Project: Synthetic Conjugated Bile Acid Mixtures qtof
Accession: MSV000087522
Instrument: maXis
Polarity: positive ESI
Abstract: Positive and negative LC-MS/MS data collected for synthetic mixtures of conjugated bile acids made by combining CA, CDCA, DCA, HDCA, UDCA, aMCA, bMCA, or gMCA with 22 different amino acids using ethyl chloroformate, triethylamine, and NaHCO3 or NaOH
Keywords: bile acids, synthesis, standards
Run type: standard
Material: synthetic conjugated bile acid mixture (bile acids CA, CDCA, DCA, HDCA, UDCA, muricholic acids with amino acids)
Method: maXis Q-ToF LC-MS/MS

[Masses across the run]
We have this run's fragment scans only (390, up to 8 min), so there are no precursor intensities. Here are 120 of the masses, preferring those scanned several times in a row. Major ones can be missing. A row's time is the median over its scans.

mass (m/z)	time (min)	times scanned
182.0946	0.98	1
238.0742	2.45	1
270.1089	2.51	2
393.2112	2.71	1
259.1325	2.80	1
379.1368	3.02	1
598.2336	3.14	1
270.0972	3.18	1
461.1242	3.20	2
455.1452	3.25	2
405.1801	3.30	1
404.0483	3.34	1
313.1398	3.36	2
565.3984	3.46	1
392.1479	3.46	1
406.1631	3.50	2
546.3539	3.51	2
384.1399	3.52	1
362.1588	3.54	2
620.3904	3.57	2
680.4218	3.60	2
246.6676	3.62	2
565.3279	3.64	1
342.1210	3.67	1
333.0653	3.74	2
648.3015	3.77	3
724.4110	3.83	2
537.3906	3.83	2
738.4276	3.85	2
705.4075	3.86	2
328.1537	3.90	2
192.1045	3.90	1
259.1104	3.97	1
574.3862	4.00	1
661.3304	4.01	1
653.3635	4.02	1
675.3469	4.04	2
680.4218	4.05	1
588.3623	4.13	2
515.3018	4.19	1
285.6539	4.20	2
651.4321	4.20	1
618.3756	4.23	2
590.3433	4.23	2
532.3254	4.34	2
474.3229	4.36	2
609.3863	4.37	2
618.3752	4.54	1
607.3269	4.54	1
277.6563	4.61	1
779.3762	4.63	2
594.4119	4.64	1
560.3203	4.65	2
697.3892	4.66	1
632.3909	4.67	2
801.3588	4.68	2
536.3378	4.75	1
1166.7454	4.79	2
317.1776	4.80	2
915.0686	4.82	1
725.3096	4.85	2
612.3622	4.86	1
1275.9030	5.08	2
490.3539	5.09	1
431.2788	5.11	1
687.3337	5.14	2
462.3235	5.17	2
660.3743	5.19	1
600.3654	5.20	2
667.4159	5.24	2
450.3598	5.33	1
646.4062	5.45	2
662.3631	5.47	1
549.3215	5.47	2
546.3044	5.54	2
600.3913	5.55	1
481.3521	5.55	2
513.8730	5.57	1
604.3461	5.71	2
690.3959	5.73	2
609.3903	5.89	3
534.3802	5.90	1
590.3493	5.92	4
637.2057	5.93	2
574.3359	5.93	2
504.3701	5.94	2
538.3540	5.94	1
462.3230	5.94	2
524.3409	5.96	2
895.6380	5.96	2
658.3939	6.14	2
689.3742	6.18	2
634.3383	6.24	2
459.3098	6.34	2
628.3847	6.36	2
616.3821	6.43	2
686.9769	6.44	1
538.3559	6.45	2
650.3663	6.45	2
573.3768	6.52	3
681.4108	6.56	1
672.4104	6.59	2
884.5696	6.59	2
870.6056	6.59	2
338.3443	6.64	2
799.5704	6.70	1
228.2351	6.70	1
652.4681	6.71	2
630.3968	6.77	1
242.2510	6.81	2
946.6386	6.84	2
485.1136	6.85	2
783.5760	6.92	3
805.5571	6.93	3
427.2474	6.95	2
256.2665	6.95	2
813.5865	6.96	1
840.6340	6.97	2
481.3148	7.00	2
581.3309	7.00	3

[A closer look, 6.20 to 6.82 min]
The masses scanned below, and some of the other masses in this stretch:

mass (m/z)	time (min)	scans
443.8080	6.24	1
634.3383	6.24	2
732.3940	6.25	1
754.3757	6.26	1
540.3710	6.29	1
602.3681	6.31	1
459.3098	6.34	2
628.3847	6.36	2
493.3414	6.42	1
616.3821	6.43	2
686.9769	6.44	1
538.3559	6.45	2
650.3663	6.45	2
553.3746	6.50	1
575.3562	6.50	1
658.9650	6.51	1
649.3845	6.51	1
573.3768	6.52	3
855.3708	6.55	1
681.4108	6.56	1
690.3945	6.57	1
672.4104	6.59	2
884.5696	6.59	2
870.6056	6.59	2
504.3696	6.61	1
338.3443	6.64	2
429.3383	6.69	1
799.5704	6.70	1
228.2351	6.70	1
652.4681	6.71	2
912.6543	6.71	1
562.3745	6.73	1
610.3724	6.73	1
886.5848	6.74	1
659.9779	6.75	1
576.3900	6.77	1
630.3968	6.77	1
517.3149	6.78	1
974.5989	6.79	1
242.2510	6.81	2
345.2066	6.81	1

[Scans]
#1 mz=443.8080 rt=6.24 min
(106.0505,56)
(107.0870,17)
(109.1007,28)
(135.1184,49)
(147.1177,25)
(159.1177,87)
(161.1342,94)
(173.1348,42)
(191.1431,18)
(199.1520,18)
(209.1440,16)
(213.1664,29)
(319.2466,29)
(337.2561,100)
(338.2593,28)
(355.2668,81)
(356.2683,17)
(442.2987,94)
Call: Low-mass fragments fit 161.1342 C12H17+, 159.1177 C12H15+, 147.1177 C11H15+, 135.1184 C10H15+, 107.0870 C8H11+, 106.0505 C3H8NO3+. Formula: undetermined. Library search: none.

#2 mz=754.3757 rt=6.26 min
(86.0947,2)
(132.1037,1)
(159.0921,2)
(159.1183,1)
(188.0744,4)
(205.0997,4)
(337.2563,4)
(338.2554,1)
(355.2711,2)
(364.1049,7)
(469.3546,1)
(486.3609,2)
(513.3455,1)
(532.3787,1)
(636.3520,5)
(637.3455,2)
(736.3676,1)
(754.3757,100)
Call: Losses from the precursor: H2O to 736.3676. Low-mass fragments fit 159.1183 C12H15+, 159.0921 C10H11N2+, 132.1037 C6H14NO2+. Commonly read as 159.0921 (tryptophan immonium), though other structures fit. Formula: undetermined. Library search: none.

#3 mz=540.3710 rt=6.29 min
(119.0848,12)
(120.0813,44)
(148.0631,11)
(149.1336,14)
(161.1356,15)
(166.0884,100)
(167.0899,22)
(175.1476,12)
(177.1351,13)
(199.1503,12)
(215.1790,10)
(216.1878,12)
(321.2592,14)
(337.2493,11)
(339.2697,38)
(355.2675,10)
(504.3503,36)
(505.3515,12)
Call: [M+H]+ of C33H49NO5: Phe-DCA, CC(CCC(=O)NC(Cc1ccccc1)C(=O)O)C1CCC2C3CCC4CC(O)CCC4(C)C3CC(O)C12C, or an isomer much like it. (p = 0.92). Class: Steroids and steroid derivatives.
Peak assignments: m/z 504.3503 C33H46NO3+ (2 H2O lost); m/z 355.2675 C24H35O2+ (C9H15NO3 lost); m/z 339.2697 C24H35O+; m/z 321.2592 C24H33+; m/z 215.1790 C16H23+; m/z 199.1503 C15H19+; m/z 166.0884 C9H12NO2+; m/z 149.1336 C11H17+; m/z 120.0813 C8H10N+
Ranked candidates for C33H49NO5 [M+H]+: 48% Phe-DCA, CC(CCC(=O)NC(Cc1ccccc1)C(=O)O)C1CCC2C3CCC4CC(O)CCC4(C)C3CC(O)C12C; 4% Phenylalanine conjugated chenodeoxycholic acid, CC(CCC(=O)NC(Cc1ccccc1)C(=O)O)C1CCC2C3C(O)CC4CC(O)CCC4(C)C3CCC12C; 48% something else

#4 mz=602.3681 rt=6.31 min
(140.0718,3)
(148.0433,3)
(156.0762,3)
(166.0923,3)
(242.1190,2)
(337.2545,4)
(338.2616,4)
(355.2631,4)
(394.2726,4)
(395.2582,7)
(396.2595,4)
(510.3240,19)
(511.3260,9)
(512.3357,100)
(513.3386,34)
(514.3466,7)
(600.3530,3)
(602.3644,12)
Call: Tentative composition C32H53NNaO8+. This ion alone may not settle the call. (p = 0.59).
Peak assignments: m/z 602.3644 C32H53NNaO8+ precursor; m/z 396.2595 C18H38NO8+; m/z 395.2582 C24H36NaO3+

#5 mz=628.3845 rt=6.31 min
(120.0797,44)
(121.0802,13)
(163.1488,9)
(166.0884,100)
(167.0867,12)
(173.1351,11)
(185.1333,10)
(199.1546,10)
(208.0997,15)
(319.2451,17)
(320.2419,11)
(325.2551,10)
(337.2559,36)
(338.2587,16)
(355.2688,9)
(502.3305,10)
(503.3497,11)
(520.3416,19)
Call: Low-mass fragments fit 166.0884 C9H12NO2+, 163.1488 C12H19+. Formula: undetermined. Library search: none.

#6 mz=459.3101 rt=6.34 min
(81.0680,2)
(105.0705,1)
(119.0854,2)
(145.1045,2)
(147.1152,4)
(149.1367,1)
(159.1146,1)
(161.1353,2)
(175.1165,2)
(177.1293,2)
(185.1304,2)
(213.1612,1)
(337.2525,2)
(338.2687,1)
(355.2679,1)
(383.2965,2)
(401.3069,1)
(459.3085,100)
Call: Tentative composition C26H44NaO5+. (p = 0.80).
Peak assignments: m/z 459.3085 C26H44NaO5+ precursor; m/z 177.1293 C12H17O+; m/z 119.0854 C9H11+; m/z 105.0705 C8H9+

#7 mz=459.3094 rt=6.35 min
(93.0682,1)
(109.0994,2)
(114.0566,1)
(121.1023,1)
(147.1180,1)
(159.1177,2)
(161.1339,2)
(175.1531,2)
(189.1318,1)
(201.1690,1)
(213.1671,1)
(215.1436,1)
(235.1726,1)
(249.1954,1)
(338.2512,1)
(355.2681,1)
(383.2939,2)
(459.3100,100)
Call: Tentative composition C26H44NaO5+. A better scan would help confirm this. (p = 0.78).
Peak assignments: m/z 459.3100 C26H44NaO5+ precursor; m/z 215.1436 C15H19O+; m/z 161.1339 C12H17+; m/z 159.1177 C12H15+; m/z 147.1180 C11H15+; m/z 121.1023 C9H13+
Ranked candidates for C26H44O5 [M+Na]+: 28% CC(CCCCC(=O)O)C1CCC2C3C(O)C(O)C4CC(O)CCC4(C)C3CCC12C; 8% CCC1C(O)C2C(CC(O)C3(C)C(C(C)CCC(=O)O)CCC23)C2(C)CCC(O)CC12; 5% CCC1C(O)C2C3CCC(C(C)CCC(=O)O)C3(C)CC(O)C2C2(C)CCC(O)CC12; 4% CCC1C(O)C2C(CCC3(C)C2CC(O)C3C(C)CCC(=O)O)C2(C)CCC(O)CC12; 55% something else

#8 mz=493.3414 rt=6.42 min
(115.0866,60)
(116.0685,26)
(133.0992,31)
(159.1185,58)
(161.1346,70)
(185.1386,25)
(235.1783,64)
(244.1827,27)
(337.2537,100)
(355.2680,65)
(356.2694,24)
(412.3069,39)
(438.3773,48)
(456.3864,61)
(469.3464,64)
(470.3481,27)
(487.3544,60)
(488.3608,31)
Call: Low-mass fragments fit 161.1346 C12H17+, 159.1185 C12H15+, 115.0866 C5H11N2O+. Formula: undetermined. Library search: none.

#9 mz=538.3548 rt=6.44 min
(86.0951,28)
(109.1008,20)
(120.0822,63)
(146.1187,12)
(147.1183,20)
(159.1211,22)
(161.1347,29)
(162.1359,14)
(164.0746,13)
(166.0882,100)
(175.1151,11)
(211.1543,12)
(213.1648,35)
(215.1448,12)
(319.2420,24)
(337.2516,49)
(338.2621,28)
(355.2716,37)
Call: Likely formula C33H47NO5 ([M+H]+, ion C33H48NO5+). (p = 0.82).
Peak assignments: m/z 337.2516 C24H33O+; m/z 319.2420 C24H31+; m/z 215.1448 C15H19O+; m/z 213.1648 C16H21+; m/z 166.0882 C9H12NO2+; m/z 147.1183 C11H15+; m/z 146.1187 C7H16NO2+; m/z 120.0822 C8H10N+; m/z 109.1008 C8H13+

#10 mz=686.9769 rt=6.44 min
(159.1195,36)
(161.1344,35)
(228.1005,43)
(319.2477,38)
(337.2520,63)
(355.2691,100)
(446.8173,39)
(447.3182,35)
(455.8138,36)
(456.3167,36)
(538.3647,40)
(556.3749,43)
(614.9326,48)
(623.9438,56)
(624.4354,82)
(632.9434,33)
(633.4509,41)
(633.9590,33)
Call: Losses from the precursor: 3 H2O to 632.9434. Low-mass fragments fit 161.1344 C12H17+. Formula: undetermined. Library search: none.

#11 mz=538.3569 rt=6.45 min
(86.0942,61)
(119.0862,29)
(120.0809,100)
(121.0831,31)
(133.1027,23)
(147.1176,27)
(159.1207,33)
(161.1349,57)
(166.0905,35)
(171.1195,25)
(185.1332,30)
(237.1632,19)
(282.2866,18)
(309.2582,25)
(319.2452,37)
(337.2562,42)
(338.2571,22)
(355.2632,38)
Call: Tentative composition C33H48NO5+.

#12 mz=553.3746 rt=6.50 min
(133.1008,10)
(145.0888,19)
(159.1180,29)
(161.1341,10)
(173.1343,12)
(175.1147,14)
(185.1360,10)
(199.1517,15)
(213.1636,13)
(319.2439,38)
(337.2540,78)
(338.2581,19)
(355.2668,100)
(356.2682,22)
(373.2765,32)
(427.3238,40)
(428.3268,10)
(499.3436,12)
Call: Losses from the precursor: 3 H2O to 499.3436. Low-mass fragments fit 173.1343 C13H17+, 161.1341 C12H17+, 159.1180 C12H15+. Formula: undetermined. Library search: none.

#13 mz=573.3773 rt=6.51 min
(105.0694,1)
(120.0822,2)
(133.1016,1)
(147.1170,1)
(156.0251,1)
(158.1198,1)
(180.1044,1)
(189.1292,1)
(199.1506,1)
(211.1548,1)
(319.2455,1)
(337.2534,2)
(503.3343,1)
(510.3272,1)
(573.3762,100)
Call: Low-mass fragments fit 133.1016 C10H13+, 120.0822 C8H10N+. Commonly read as 120.0822 (phenylalanine immonium), though other structures fit. Formula: undetermined. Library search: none.

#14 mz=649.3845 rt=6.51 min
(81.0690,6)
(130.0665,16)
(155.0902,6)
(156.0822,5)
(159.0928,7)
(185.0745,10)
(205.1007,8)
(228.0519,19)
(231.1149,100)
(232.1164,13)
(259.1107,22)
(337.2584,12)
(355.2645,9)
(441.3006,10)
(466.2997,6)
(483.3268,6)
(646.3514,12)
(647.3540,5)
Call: Low-mass fragments fit 156.0822 C11H10N+, 130.0665 C9H8N+. Commonly read as 130.0665 (indole methylene), though other structures fit. Formula: undetermined. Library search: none.

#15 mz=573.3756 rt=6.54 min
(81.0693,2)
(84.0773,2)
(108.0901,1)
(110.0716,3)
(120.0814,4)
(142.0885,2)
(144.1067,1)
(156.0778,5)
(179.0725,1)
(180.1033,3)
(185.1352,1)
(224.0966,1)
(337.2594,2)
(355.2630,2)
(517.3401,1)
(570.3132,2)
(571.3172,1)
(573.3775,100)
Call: Low-mass fragments fit 120.0814 C8H10N+. Commonly read as 120.0814 (phenylalanine immonium), though other structures fit. Formula: undetermined. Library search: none.

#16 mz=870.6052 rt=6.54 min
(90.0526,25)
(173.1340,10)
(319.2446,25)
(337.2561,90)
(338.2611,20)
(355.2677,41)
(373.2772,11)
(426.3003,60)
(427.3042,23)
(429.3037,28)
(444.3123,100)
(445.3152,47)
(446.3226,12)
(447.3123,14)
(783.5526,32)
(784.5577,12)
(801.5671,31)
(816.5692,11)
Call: Low-mass fragments fit 173.1340 C13H17+. Formula: undetermined. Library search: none.

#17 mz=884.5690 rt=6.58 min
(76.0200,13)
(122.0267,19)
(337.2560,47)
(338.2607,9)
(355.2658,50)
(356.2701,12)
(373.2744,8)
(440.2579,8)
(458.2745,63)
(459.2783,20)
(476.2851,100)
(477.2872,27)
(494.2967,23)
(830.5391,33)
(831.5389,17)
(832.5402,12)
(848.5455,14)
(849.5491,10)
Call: Losses from the precursor: 2 H2O to 848.5455, 3 H2O to 830.5391. Formula: undetermined. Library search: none.

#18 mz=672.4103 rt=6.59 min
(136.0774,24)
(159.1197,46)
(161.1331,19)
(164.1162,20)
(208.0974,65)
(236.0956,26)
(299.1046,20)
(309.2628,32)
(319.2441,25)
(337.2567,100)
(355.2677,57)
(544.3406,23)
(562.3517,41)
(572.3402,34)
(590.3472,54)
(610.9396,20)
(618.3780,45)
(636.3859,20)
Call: Losses from the precursor: 3 H2O to 618.3780. Low-mass fragments fit 161.1331 C12H17+, 136.0774 C8H10NO+. Commonly read as 136.0774 (tyrosine immonium), though other structures fit. Formula: undetermined. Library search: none.

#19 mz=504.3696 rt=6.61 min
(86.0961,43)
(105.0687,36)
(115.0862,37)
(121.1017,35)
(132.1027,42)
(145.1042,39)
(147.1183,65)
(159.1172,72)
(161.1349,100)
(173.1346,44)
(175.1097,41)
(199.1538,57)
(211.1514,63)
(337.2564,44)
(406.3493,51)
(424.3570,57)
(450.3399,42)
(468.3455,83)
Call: The ion is C30H50NO5+. (p = 0.98). Class: Steroids and steroid derivatives.
Peak assignments: m/z 450.3399 C30H44NO2+ (3 H2O lost); m/z 406.3493 C29H44N+; m/z 173.1346 C13H17+; m/z 159.1172 C12H15+; m/z 147.1183 C11H15+; m/z 132.1027 C6H14NO2+; m/z 121.1017 C9H13+; m/z 86.0961 C5H12N+

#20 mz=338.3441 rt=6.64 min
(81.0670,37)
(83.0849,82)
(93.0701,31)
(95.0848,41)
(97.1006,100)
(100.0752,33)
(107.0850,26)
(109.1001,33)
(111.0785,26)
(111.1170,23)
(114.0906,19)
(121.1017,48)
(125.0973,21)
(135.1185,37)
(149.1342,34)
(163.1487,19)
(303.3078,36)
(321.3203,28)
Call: Likely formula C22H43NO ([M+H]+, ion C22H44NO+). (p = 0.96).
Peak assignments: m/z 303.3078 C22H39+ (H2O + NH3 lost); m/z 163.1487 C12H19+; m/z 149.1342 C11H17+; m/z 135.1185 C10H15+; m/z 125.0973 C8H13O+; m/z 121.1017 C9H13+; m/z 111.1170 C8H15+; m/z 107.0850 C8H11+; m/z 100.0752 C5H10NO+; m/z 97.1006 C7H13+; m/z 95.0848 C7H11+; m/z 93.0701 C7H9+; m/z 83.0849 C6H11+

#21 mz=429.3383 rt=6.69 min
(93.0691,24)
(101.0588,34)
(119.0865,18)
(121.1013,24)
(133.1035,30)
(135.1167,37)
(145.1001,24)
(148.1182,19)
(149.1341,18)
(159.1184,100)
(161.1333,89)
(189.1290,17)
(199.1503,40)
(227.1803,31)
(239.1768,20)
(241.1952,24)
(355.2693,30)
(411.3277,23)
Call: The ion is C28H45O3+. (p = 0.98). Class: Steroids and steroid derivatives.
Peak assignments: m/z 411.3277 C28H43O2+ (H2O lost); m/z 241.1952 C18H25+ (C10H20O3 lost); m/z 227.1803 C17H23+; m/z 199.1503 C15H19+; m/z 189.1290 C13H17O+; m/z 161.1333 C12H17+; m/z 159.1184 C12H15+; m/z 149.1341 C11H17+; m/z 135.1167 C10H15+; m/z 121.1013 C9H13+; m/z 119.0865 C9H11+; m/z 93.0691 C7H9+
Ranked candidates: 13% CC(CCC(=O)OC(C)(C)C)C1CCC2C3C(=O)CC4CC(O)CCC4(C)C3CCC12C as [M+H-H2O]+; 7% CC(CCC(=O)OC(C)(C)C)C1CCC2C3C(O)C(O)C4CC(O)CCC4(C)C3CCC12C as [M+H-2H2O]+ (in silico); 5% CCCCOC(=O)CCC(C)C1CCC2C3C(O)C(O)C4CC(O)CCC4(C)C3CCC12C as [M+H-2H2O]+ (in silico); 75% something else

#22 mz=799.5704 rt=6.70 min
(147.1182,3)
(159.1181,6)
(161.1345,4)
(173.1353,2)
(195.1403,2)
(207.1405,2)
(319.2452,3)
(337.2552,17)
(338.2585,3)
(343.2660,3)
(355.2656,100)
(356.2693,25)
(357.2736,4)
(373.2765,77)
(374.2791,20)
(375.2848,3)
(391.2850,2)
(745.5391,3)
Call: Tentative composition C48H79O9+. A better scan would help confirm this. (p = 0.61).
Peak assignments: m/z 373.2765 C24H37O3+; m/z 355.2656 C24H35O2+; m/z 337.2552 C24H33O+; m/z 159.1181 C12H15+
Ranked candidates for C48H78O9 [M+H]+: 21% CC(CCC(=O)OC1CCC2(C)C(C1)CC(O)C1C2CC(O)C2(C)C(C(C)CCC(=O)O)CCC12)C1CCC2C3C(O)CC4CC(O)CCC4(C)C3CC(O)C12C; 18% CC(CCC(=O)OC(=O)CCC(C)C1CCC2C3C(O)CC4CC(O)CCC4(C)C3CC(O)C12C)C1CCC2C3C(O)CC4CC(O)CCC4(C)C3CC(O)C12C; 61% something else

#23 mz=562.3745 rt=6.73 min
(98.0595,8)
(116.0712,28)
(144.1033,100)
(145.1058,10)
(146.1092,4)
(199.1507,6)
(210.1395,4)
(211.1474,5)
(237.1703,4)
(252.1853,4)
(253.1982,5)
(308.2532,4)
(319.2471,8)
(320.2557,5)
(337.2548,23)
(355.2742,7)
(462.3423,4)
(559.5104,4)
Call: Low-mass fragments fit 144.1033 C7H14NO2+, 116.0712 C5H10NO2+. Formula: undetermined. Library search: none.

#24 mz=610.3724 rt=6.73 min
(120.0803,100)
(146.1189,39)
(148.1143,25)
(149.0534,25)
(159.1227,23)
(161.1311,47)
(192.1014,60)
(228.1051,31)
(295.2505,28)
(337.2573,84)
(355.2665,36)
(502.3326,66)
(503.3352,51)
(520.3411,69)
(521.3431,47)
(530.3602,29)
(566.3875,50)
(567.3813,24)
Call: Losses from the precursor: CO2 to 566.3875. Formula: undetermined. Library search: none.

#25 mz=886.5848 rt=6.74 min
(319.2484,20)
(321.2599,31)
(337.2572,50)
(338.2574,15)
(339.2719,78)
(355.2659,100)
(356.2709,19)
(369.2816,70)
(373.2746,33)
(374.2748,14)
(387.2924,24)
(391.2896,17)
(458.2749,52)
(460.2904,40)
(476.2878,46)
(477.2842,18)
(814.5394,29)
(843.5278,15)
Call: Formula: undetermined. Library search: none.

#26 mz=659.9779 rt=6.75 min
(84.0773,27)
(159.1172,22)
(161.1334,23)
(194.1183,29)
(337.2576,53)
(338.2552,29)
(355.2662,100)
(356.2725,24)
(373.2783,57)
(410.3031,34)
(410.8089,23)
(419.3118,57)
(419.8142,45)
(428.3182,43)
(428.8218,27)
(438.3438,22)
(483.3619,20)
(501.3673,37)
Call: Low-mass fragments fit 161.1334 C12H17+, 159.1172 C12H15+. Formula: undetermined. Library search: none.

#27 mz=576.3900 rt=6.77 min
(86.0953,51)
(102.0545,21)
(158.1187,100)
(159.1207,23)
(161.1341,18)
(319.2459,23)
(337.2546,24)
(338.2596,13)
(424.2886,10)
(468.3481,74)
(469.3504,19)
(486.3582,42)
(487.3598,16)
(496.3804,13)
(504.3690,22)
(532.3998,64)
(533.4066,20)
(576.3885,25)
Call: Losses from the precursor: CO2 to 532.3998. Low-mass fragments fit 161.1341 C12H17+, 102.0545 C4H8NO2+. Formula: undetermined. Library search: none.

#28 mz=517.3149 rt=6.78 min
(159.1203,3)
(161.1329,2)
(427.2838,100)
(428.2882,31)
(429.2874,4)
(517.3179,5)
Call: Tentative composition C28H46NaO7+. (p = 0.82). Class: Steroids and steroid derivatives.
Ranked candidates for C28H46O7 [M+Na]+: 44% CCOC(=O)OC1CCC2(C)C(C1)CC(O)C1C2CC(O)C2(C)C(C(C)CCC(=O)OC)CCC12; 56% something else

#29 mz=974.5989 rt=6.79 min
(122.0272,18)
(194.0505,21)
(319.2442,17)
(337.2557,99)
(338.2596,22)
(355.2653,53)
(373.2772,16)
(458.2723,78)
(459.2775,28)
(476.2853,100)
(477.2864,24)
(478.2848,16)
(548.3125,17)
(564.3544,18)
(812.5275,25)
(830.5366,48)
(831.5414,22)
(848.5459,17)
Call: Formula: undetermined. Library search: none.

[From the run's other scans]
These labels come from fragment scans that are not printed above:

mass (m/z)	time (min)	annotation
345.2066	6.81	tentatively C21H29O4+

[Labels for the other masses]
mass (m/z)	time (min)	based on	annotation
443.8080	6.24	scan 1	unassigned
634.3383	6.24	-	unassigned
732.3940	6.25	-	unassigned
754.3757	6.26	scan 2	unassigned
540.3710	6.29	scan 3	Phe-DCA or an isomer, C33H49NO5 [M+H]+
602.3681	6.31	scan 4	tentatively C32H53NNaO8+
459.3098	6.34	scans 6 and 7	tentatively C26H44NaO5+
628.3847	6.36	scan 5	unassigned
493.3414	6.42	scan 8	unassigned
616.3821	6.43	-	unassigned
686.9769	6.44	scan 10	unassigned
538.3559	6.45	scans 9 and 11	probably C33H47NO5 [M+H]+
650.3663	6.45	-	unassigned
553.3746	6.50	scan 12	unassigned
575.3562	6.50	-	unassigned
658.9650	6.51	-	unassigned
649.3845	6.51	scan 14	unassigned
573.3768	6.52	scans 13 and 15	unassigned
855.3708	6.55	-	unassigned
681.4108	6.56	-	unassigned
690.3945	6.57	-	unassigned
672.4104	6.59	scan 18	unassigned
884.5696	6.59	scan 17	unassigned
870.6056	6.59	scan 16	unassigned
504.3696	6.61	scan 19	C30H50NO5+
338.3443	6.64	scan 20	probably C22H43NO [M+H]+
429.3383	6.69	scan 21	C28H45O3+
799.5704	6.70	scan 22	tentatively C48H79O9+
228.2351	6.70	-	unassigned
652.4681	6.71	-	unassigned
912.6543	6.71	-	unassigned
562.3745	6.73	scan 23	unassigned
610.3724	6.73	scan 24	unassigned
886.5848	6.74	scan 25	unassigned
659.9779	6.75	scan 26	unassigned
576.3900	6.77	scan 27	unassigned
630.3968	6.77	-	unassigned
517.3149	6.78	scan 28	tentatively C28H46NaO7+
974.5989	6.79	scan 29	unassigned
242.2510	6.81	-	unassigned